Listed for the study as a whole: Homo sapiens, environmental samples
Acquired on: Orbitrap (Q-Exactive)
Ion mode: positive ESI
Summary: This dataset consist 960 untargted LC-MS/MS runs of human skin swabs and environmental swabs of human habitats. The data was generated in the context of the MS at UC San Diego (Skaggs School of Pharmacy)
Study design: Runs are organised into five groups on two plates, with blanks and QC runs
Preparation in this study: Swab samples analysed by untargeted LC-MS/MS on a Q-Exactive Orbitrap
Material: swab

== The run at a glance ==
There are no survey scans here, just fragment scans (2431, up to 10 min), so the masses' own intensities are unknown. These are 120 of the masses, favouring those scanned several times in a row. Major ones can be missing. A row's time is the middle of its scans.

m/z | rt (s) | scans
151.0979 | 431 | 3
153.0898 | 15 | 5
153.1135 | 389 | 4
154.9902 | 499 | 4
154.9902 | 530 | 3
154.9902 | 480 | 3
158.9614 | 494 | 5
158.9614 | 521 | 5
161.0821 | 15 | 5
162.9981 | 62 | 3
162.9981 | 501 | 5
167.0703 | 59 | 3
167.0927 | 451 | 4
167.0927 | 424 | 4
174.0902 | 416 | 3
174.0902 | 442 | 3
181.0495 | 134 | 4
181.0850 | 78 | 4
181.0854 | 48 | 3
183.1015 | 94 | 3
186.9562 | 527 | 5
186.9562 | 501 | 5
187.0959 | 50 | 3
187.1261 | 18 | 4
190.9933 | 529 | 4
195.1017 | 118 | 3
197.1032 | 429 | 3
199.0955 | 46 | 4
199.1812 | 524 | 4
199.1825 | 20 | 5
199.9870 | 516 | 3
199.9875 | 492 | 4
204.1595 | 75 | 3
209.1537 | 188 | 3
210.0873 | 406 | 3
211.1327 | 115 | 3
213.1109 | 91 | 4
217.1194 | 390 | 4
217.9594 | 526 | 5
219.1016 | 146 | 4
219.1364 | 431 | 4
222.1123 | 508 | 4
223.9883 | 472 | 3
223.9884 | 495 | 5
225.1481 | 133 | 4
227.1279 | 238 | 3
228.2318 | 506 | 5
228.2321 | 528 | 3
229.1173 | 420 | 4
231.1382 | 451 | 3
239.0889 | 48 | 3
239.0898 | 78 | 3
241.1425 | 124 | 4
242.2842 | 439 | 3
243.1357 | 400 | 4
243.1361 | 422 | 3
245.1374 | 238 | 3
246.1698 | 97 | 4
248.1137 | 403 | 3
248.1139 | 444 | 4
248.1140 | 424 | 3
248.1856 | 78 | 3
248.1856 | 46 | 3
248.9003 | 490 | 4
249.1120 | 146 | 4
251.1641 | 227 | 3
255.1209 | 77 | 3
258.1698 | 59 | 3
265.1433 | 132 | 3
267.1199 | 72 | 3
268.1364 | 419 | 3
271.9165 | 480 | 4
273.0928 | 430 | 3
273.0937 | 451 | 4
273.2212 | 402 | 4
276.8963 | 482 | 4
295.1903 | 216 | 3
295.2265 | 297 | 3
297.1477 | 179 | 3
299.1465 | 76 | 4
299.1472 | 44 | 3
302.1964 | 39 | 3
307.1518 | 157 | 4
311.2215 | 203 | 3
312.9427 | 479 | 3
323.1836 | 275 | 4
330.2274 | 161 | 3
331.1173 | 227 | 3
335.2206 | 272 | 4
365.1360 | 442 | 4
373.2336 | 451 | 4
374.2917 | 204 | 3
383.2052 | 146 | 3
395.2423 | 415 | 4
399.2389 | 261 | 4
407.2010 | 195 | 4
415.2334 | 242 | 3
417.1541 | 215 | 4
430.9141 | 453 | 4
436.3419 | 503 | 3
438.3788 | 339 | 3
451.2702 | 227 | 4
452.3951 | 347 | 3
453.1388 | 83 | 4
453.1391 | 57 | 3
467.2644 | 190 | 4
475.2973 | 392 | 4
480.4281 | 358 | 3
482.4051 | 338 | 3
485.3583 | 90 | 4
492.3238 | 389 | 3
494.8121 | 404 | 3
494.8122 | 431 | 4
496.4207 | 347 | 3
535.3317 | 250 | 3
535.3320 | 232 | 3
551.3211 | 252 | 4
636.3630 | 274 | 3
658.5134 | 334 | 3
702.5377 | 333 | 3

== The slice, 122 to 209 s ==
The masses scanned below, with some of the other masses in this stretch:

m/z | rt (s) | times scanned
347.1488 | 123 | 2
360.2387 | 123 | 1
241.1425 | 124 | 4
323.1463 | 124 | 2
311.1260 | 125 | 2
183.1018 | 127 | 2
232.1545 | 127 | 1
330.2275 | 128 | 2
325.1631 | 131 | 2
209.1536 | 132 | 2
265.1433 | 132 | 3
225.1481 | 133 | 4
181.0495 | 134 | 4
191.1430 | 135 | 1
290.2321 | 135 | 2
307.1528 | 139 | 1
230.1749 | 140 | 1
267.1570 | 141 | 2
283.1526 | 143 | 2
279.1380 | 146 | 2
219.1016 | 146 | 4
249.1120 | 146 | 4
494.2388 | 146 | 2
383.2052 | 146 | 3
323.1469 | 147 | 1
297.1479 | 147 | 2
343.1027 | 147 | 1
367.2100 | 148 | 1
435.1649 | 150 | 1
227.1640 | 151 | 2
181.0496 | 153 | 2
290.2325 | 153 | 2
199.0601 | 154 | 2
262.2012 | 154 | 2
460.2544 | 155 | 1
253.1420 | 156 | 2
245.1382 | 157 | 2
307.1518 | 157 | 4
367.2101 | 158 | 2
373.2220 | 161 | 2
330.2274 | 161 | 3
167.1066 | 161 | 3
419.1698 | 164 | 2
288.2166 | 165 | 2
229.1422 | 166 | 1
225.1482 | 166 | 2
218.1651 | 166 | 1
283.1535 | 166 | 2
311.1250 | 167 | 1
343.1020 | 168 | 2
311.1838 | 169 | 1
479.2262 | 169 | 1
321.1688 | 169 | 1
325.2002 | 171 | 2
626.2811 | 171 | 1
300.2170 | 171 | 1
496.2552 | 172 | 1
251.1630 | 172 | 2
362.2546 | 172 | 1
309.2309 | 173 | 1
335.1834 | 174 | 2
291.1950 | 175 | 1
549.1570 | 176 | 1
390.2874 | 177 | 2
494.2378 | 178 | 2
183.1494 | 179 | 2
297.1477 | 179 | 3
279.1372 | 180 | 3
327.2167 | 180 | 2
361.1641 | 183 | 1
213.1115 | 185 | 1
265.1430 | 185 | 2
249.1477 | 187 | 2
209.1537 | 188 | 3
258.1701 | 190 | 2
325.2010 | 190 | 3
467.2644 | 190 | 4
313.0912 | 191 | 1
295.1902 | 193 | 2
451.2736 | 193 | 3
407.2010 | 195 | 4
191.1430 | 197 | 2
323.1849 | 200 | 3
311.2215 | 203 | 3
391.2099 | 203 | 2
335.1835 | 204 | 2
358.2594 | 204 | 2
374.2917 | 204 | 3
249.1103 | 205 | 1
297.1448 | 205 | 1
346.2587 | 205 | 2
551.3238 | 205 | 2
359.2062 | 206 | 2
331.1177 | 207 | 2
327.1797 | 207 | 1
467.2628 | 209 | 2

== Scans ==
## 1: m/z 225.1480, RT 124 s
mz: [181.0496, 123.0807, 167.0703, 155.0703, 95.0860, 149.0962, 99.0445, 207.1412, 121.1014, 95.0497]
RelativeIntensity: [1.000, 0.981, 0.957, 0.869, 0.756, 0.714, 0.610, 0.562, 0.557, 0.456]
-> Assigned product ions: 167.0703 C9H11O3+, 155.0703 C8H11O3+. C13H21O3+; most likely C13H20O3 as [M+H]+. No structure assigned.

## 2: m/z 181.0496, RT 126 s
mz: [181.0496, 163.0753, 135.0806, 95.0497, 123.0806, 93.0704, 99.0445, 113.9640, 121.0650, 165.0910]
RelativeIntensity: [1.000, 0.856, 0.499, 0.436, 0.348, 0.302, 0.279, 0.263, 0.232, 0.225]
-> Peaks explained: 95.0497 C6H7O+, 93.0704 C7H9+. Ion formula C9H9O4+; adduct and structure open.

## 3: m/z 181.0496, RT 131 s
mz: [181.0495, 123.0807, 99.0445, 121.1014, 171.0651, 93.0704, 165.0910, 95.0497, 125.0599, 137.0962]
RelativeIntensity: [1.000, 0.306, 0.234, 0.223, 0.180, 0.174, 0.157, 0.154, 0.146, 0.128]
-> Assigned product ions: 99.0445 C5H7O2+, 93.0704 C7H9+. Ion formula C9H9O4+; adduct and structure open.

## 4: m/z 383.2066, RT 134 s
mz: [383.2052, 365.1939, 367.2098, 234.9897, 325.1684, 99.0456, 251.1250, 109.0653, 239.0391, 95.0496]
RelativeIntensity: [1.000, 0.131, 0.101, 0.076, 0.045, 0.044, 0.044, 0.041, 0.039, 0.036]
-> Tentative composition C20H31O7+. A better scan would help confirm this.

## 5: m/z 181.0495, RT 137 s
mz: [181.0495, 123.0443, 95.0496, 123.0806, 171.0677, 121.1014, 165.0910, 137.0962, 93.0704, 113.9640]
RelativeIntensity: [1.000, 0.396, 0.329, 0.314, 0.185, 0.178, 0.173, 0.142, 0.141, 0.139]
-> Peaks explained: 123.0443 C7H7O2+, 95.0496 C6H7O+, 93.0704 C7H9+. [M+H-H2O]+ of C9H10O5; probably Syringic acid, COc1cc(C(=O)O)cc(OC)c1O or a near isomer.

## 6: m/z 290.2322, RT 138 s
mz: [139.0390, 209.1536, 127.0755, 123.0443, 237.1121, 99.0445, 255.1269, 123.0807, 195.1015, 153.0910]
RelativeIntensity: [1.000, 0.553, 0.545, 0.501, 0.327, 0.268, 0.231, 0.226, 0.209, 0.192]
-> Tentative composition C15H32NO4+. A better scan would help confirm this.

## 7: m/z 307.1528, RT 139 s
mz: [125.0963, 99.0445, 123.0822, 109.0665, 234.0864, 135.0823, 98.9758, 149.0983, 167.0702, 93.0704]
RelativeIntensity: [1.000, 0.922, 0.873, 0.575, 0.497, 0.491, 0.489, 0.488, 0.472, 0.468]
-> Assigned product ions: 167.0702 C9H11O3+, 99.0445 C5H7O2+, 93.0704 C7H9+. C17H23O5+; most likely C17H22O5 as [M+H]+. No structure assigned.

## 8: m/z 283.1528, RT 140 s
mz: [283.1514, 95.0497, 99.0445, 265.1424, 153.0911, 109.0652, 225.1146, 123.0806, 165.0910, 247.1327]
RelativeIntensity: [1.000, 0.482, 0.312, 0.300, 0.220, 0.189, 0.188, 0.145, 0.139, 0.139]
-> Mass differences fit H2O to 265.1424, 2 H2O to 247.1327. Low-mass fragments fit 109.0652 C7H9O+, 99.0445 C5H7O2+, 95.0497 C6H7O+.

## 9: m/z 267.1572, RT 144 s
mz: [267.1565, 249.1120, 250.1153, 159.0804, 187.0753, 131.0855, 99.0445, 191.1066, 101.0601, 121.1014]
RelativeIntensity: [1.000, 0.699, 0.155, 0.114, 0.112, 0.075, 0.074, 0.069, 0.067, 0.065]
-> Tentative composition C13H24NaO4+. A better scan would help confirm this.

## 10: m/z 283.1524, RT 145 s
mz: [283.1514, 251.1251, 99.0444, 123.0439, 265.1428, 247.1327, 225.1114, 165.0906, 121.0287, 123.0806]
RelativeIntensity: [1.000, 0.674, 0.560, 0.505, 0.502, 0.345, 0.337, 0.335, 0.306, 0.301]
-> Tentative composition C13H24NaO5+. A better scan would help confirm this.

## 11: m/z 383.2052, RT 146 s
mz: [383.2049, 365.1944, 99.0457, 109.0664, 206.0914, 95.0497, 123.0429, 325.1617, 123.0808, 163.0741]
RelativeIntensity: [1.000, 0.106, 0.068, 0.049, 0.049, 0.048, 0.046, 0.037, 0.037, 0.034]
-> Tentative composition C18H32NaO7+. A better scan would help confirm this.

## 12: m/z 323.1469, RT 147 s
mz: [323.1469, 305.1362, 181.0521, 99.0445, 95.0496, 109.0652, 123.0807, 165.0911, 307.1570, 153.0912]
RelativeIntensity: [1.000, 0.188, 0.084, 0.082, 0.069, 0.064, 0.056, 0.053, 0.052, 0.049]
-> C15H24NaO6+; most likely C15H24O6 as [M+Na]+. No structure assigned.

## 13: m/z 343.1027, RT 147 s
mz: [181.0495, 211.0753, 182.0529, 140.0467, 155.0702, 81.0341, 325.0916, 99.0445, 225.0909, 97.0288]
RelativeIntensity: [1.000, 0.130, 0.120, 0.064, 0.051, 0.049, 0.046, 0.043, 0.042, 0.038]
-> Assigned product ions: 211.0753 C14H11O2+, 181.0495 C9H9O4+. Tentatively COc1cc(C(=O)OCC2OC(O)C(O)C(O)C2O)cc(OC)c1O or a related isomer (C15H20O10, [M+H-H2O]+).
Chance of each structure for C15H20O10 [M+H-H2O]+:
0.38 COc1cc(C(=O)OCC2OC(O)C(O)C(O)C2O)cc(OC)c1O
0.06 Benzoic acid + 1O, 2MeO, O-Hex, COc1cc(C(=O)OC2OC(CO)C(O)C(O)C2O)cc(OC)c1O
0.56 none of these

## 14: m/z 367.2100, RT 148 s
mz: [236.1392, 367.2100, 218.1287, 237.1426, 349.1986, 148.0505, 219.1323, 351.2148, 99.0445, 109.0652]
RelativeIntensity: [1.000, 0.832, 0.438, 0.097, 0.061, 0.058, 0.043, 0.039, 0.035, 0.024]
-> C18H32NaO6+; most likely C18H32O6 as [M+Na]+. No structure assigned. A better scan would help confirm this.
Chance of each structure for C18H32O6 [M+Na]+:
0.12 delta14-9-PhytoF, CCC(O)C=CC(O)C1CC(O)C(CCCCCCCC(=O)O)O1
0.05 delta10-13-PhytoF, CCC1OC(C(O)C=CC(O)CCCCCCCC(=O)O)CC1O
0.05 delta14-10-PhytoF, CCC(O)C=CC1OC(C(O)CCCCCCCC(=O)O)CC1O
0.05 FA 18:2+4O, CCC(O)C1CC(O)C(C=CC(O)CCCCCCCC(=O)O)O1
0.04 CCC(O)C1CC(O)C(CC=CCC(O)CCCCCC(=O)O)O1
0.69 none of these

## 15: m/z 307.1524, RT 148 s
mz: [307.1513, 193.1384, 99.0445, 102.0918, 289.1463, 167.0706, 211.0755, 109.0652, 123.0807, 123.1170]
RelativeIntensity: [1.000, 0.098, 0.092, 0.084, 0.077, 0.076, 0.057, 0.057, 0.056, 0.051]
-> C15H24NaO5+; most likely C15H24O5 as [M+Na]+. No structure assigned. A better scan would help confirm this.

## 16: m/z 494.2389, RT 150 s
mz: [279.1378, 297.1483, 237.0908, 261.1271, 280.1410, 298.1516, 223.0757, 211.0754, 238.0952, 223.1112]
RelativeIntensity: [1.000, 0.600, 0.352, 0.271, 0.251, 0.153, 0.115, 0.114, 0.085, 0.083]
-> Peaks explained: 297.1483 C19H21O3+, 261.1271 C19H17O+, 237.0908 C16H13O2+, 223.1112 C16H15O+, 223.0757 C15H11O2+, 211.0754 C14H11O2+. Ion formula C25H36NO9+; adduct and structure open.

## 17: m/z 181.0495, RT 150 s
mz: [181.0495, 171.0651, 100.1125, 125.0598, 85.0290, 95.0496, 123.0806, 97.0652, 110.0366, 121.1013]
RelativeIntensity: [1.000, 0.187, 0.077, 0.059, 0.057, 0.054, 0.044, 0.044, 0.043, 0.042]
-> Ion formula C9H9O4+; adduct and structure open. May be an in-source fragment.

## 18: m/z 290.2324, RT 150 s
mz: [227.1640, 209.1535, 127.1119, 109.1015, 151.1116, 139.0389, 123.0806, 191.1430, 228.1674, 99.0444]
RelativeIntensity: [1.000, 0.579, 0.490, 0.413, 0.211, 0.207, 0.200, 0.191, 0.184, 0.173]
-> C15H32NO4+; most likely C15H28O4 as [M+NH4]+. No structure assigned.

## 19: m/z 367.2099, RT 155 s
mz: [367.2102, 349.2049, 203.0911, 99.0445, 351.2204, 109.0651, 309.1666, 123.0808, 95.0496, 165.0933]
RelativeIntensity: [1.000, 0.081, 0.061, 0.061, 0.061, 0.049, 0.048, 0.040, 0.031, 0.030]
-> C18H32NaO6+; most likely C18H32O6 as [M+Na]+. No structure assigned. A better scan would help confirm this.
Chance of each structure for C18H32O6 [M+Na]+:
0.12 delta14-9-PhytoF, CCC(O)C=CC(O)C1CC(O)C(CCCCCCCC(=O)O)O1
0.05 delta10-13-PhytoF, CCC1OC(C(O)C=CC(O)CCCCCCCC(=O)O)CC1O
0.05 delta14-10-PhytoF, CCC(O)C=CC1OC(C(O)CCCCCCCC(=O)O)CC1O
0.05 FA 18:2+4O, CCC(O)C1CC(O)C(C=CC(O)CCCCCCCC(=O)O)O1
0.04 CCC(O)C1CC(O)C(CC=CCC(O)CCCCCC(=O)O)O1
0.69 none of these

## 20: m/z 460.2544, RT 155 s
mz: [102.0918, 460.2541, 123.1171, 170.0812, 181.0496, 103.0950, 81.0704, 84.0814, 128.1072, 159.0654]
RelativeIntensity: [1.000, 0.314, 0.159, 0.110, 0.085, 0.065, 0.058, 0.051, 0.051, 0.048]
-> Tentative composition C22H38NO9+. A better scan would help confirm this.
Chance of each structure for C22H37NO9 [M+H]+:
0.11 COC(=O)CCC(=O)OCCOC(=O)CCC(=O)OCCN1C(C)(C)CC(O)CC1(C)C (in silico)
0.89 none of these

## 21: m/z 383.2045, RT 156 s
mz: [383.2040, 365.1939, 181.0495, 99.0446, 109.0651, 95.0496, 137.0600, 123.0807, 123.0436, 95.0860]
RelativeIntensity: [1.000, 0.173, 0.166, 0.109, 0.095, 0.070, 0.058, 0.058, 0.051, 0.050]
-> Fragment formulas: 365.1939 C18H30NaO6+, 181.0495 C9H9O4+. Tentative composition C18H32NaO7+.

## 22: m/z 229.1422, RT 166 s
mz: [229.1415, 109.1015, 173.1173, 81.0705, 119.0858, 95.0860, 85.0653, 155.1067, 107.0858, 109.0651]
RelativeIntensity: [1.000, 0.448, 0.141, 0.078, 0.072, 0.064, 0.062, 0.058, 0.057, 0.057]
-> Low-mass fragments fit 173.1173 C9H17O3+, 109.1015 C8H13+, 95.0860 C7H11+, 85.0653 C5H9O+, 81.0705 C6H9+.

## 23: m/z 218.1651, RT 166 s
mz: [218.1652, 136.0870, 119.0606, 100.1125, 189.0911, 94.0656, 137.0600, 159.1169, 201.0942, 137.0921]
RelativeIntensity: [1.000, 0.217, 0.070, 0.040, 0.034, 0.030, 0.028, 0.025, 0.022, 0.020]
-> Fragments: 136.0870 C7H10N3+, 119.0606 C7H7N2+, 100.1125 C6H14N+, 94.0656 C6H8N+. Tentatively 2-cyclohexyl-1-phenylguanidine, NC(=NC1CCCCC1)Nc1ccccc1 or a related isomer (C13H19N3, [M+H]+).
Chance of each structure for C13H19N3 [M+H]+:
0.35 2-cyclohexyl-1-phenylguanidine, NC(=NC1CCCCC1)Nc1ccccc1
0.65 none of these

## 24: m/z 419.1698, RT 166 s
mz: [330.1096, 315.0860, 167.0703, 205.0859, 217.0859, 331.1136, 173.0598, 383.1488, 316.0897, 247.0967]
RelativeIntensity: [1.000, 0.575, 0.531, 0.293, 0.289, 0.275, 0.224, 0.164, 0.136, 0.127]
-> Peaks explained: 315.0860 C17H15O6+, 217.0859 C13H13O3+, 205.0859 C12H13O3+, 167.0703 C9H11O3+. [M+H]+ of C22H26O8; probably syringaresinol, COc1cc(C2OCC3C(c4cc(OC)c(O)c(OC)c4)OCC23)cc(OC)c1O or a near isomer.
Chance of each structure for C22H26O8 [M+H]+:
0.43 syringaresinol, COc1cc(C2OCC3C(c4cc(OC)c(O)c(OC)c4)OCC23)cc(OC)c1O
0.57 none of these

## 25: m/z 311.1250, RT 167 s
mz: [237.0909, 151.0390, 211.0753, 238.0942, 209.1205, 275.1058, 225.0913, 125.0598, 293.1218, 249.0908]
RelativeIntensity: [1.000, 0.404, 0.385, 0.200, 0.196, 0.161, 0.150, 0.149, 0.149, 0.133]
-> Low-mass fragments fit 125.0598 C7H9O2+.

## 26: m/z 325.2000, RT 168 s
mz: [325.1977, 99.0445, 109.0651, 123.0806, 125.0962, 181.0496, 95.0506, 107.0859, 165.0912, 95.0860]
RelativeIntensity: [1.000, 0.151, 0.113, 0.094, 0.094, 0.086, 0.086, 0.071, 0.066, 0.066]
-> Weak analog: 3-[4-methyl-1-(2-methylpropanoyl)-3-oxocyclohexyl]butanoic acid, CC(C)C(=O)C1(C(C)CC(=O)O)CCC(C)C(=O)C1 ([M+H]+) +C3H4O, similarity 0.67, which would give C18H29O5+. Ranked ion formulas (unconfirmed): C18H29O5+, score 0.31. Low-mass fragments fit 109.0651 C7H9O+, 107.0859 C8H11+, 99.0445 C5H7O2+, 95.0860 C7H11+.

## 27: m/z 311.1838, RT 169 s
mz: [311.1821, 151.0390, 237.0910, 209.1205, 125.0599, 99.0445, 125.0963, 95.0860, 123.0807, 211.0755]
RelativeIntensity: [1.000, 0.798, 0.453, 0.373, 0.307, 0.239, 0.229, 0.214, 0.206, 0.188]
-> Low-mass fragments fit 125.0599 C7H9O2+, 99.0445 C5H7O2+, 95.0860 C7H11+.

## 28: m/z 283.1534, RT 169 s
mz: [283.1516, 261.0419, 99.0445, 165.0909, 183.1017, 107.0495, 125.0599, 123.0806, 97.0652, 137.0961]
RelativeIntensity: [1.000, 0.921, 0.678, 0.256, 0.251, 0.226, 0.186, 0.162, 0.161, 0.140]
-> Mass differences fit C6H10O4 to 137.0961. Low-mass fragments fit 137.0961 C9H13O+, 125.0599 C7H9O2+, 107.0495 C7H7O+, 99.0445 C5H7O2+, 97.0652 C6H9O+.

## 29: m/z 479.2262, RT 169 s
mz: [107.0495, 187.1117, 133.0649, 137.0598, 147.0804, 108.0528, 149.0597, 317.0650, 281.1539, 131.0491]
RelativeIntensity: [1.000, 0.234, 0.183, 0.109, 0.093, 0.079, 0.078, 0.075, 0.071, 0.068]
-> Peaks explained: 187.1117 C13H15O+, 107.0495 C7H7O+. Tentatively OCC1OC(OC(CCc2ccc(O)cc2)CC(O)CCc2ccc(O)cc2)C(O)C(O)C1O or a related isomer (C25H34O9, [M+H]+).
Chance of each structure for C25H34O9 [M+H]+:
0.19 OCC1OC(OC(CCc2ccc(O)cc2)CC(O)CCc2ccc(O)cc2)C(O)C(O)C1O
0.81 none of these

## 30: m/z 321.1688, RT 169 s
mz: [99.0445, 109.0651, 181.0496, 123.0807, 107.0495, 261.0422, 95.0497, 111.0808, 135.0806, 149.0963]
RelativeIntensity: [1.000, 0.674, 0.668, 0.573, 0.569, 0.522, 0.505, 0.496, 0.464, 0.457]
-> Tentative composition C18H25O5+. May be an in-source fragment.

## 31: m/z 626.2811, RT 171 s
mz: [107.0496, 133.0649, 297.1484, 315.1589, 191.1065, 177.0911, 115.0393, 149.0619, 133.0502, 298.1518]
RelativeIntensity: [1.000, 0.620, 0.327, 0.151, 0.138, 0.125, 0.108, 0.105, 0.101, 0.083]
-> Assigned product ions: 297.1484 C19H21O3+, 133.0649 C9H9O+, 107.0496 C7H7O+. C30H44NO13+; most likely C30H40O13 as [M+NH4]+. No structure assigned. Likely class: Diarylheptanoids.
Chance of each structure for C30H40O13 [M+NH4]+:
0.05 O=C(CCc1ccc(O)cc1)CC(CCc1ccc(O)cc1)OC1OC(CO)C(O)C(O)C1OC1OCC(O)(CO)C1O
0.04 O=C(CCc1ccc(O)cc1)CC(CCc1ccc(O)cc1)OC1OC(COC2OC(CO)C(O)C2O)C(O)C(O)C1O
0.04 O=C(CCc1ccc(O)cc1)CC(CCc1ccc(O)cc1)OC1OC(COC2OCC(O)(CO)C2O)C(O)C(O)C1O
0.03 O=C(CCc1ccc(O)cc1)CC(CCc1ccc(O)cc1)OC1OCC(O)C(OC2OC(CO)C(O)C(O)C2O)C1O
0.84 none of these

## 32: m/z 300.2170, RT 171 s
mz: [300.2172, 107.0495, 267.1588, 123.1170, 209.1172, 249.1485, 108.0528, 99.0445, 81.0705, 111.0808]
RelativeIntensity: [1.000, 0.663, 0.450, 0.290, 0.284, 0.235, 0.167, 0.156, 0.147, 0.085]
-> Tentatively the lipid FA 14:1;O amide of glycine (C16H29NO4, [M+H]+). A better scan would help confirm this.

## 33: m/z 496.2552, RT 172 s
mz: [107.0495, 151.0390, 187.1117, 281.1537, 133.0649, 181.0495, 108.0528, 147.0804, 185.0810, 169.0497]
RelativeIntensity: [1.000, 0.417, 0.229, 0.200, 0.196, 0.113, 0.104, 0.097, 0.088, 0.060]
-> Fragment formulas: 187.1117 C13H15O+, 181.0495 C9H9O4+, 151.0390 C8H7O3+, 147.0804 C10H11O+, 133.0649 C9H9O+, 107.0495 C7H7O+. Tentatively OCC1OC(OC(CCc2ccc(O)cc2)CC(O)CCc2ccc(O)cc2)C(O)C(O)C1O or a related isomer (C25H34O9, [M+NH4]+).

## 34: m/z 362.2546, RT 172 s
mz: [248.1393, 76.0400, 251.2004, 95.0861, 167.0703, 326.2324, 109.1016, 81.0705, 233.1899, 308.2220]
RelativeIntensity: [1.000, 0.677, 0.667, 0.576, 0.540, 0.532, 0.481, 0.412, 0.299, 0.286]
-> C18H36NO6+; most likely C18H35NO6 as [M+H]+. No structure assigned. Likely class: Carboxylic acids and derivatives. A better scan would help confirm this.
Chance of each structure for C18H35NO6 [M+H]+:
0.15 O=C(O)CNC(=O)CCCCCCCC(O)C(O)CCCCCCO (in silico)
0.85 none of these

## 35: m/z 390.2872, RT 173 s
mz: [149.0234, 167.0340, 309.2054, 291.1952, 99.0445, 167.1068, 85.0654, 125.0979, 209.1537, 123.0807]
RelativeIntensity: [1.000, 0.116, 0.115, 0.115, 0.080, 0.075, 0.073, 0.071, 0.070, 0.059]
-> Low-mass fragments fit 99.0445 C5H7O2+, 85.0654 C5H9O+.

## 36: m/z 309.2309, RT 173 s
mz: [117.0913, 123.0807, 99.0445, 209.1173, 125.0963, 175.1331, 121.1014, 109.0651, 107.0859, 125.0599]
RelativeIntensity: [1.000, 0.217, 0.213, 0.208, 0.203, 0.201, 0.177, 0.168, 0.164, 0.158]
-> Low-mass fragments fit 117.0913 C6H13O2+, 109.0651 C7H9O+, 107.0859 C8H11+, 99.0445 C5H7O2+.

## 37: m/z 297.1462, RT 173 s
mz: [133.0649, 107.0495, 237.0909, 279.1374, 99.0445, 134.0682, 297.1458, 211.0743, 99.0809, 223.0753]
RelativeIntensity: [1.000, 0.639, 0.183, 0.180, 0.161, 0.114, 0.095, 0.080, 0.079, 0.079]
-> Ranked ion formulas (unconfirmed): C12H26O6P+, score 0.86; C17H22NaO3+, score 0.09. Top candidate: [M+H]+ of C12H25O6P. Low-mass fragments fit 107.0495 C7H7O+, 99.0809 C6H11O+, 99.0445 C5H7O2+.

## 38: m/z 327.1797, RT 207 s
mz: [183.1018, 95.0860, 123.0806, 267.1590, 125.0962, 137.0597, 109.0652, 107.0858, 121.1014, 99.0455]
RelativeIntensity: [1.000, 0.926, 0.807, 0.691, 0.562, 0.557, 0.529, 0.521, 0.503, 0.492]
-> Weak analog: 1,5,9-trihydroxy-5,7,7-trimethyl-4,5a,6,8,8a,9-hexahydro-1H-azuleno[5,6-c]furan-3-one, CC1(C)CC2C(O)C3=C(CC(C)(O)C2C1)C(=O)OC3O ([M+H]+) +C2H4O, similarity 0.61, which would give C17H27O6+. Ranked ion formulas (unconfirmed): C17H27O6+, score 0.68. If C17H27O6+: fragments: 183.1018 C10H15O3+, 95.0860 C7H11+. Mass differences fit C2H4O2 to 267.1590.

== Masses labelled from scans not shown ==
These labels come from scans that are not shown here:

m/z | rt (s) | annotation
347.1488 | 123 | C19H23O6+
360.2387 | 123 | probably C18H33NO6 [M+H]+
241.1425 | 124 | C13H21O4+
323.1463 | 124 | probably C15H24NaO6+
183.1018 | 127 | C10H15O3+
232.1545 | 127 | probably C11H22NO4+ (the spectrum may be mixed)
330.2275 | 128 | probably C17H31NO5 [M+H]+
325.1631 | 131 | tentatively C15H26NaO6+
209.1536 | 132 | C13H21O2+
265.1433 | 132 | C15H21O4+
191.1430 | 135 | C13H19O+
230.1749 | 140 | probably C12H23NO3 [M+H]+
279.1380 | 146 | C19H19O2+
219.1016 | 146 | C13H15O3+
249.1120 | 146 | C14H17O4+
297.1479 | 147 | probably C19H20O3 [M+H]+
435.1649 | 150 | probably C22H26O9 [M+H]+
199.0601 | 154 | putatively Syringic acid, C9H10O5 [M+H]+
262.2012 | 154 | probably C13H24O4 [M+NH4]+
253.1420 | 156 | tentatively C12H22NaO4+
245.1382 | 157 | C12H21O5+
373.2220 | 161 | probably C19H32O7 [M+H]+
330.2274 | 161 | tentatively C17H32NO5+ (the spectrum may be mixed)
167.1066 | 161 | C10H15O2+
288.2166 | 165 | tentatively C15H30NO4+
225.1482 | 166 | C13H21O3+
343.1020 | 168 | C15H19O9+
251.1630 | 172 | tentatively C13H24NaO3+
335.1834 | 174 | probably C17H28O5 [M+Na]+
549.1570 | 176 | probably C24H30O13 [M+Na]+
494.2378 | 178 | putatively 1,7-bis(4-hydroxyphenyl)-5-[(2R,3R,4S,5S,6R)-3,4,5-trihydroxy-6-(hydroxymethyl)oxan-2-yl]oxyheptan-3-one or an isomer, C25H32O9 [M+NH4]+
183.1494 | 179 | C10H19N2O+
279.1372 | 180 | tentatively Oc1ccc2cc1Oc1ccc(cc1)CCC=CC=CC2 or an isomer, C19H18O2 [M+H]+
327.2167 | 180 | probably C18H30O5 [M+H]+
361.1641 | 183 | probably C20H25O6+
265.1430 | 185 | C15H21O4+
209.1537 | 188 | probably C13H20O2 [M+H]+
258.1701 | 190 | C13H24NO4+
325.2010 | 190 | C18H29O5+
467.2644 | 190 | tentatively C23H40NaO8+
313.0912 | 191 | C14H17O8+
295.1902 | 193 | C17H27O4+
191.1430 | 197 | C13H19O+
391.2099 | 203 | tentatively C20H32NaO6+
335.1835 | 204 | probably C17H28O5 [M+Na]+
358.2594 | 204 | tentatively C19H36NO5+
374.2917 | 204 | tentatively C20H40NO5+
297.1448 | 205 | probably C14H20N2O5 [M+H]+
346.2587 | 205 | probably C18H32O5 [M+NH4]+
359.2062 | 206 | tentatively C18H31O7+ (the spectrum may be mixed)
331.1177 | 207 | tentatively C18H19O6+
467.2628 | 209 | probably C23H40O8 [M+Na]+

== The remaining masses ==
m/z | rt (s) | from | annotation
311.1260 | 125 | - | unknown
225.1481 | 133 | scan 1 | probably C13H20O3 [M+H]+
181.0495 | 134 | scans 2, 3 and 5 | likely Syringic acid or an isomer, C9H10O5 [M+H-H2O]+
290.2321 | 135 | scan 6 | tentatively C15H32NO4+
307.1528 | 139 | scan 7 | probably C17H22O5 [M+H]+
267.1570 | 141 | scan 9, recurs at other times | tentatively C13H24NaO4+ (perhaps background, or a peak's tail)
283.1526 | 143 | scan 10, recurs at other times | tentatively C13H24NaO5+ (perhaps background, or a peak's tail)
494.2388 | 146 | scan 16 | C25H36NO9+
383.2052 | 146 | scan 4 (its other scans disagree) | tentatively C20H31O7+
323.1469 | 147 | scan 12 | probably C15H24O6 [M+Na]+
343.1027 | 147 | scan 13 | tentatively COc1cc(C(=O)OCC2OC(O)C(O)C(O)C2O)cc(OC)c1O or an isomer, C15H20O10 [M+H-H2O]+
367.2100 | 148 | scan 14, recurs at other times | probably C18H32O6 [M+Na]+ (perhaps background, or a peak's tail)
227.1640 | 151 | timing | probably [M+H-H2O]+ of the molecule that gives 262.2012 (C13H24O4)
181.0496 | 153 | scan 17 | probably C9H9O4+
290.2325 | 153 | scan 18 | probably C15H28O4 [M+NH4]+
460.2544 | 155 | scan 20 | tentatively C22H38NO9+
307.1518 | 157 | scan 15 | probably C15H24O5 [M+Na]+
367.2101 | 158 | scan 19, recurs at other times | probably C18H32O6 [M+Na]+ (perhaps background, or a peak's tail)
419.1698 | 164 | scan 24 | likely syringaresinol or an isomer, C22H26O8 [M+H]+
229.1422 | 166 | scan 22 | unknown
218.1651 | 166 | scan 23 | tentatively 2-cyclohexyl-1-phenylguanidine or an isomer, C13H19N3 [M+H]+
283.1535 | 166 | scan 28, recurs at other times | unknown (perhaps background, or a peak's tail)
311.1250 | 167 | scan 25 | unknown
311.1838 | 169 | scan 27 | unknown
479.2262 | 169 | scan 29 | tentatively OCC1OC(OC(CCc2ccc(O)cc2)CC(O)CCc2ccc(O)cc2)C(O)C(O)C1O or an isomer, C25H34O9 [M+H]+
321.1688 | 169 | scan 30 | tentatively C18H25O5+
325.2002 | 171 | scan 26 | unknown
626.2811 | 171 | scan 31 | probably C30H40O13 [M+NH4]+
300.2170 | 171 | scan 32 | tentatively FA 14:1;O amide of glycine, C16H29NO4 [M+H]+
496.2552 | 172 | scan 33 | tentatively OCC1OC(OC(CCc2ccc(O)cc2)CC(O)CCc2ccc(O)cc2)C(O)C(O)C1O or an isomer, C25H34O9 [M+NH4]+
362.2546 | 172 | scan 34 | probably C18H35NO6 [M+H]+
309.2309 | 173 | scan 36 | unknown
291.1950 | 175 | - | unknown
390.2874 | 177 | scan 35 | unknown
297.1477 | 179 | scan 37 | unknown
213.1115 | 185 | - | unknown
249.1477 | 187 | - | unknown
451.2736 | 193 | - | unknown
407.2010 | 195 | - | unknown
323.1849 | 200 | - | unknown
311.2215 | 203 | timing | probably [M+H-H2O]+ of the molecule that gives 346.2587 (C18H32O5)
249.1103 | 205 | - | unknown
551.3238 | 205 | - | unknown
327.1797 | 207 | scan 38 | unknown

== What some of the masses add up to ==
- At 154 s, 2 masses probably come from one molecule, C13H24O4: 262.2012 [M+NH4]+ and 227.1640 [M+H-H2O]+.
- At 205 s, 2 masses probably come from one molecule, C18H32O5: 346.2587 [M+NH4]+ and 311.2215 [M+H-H2O]+.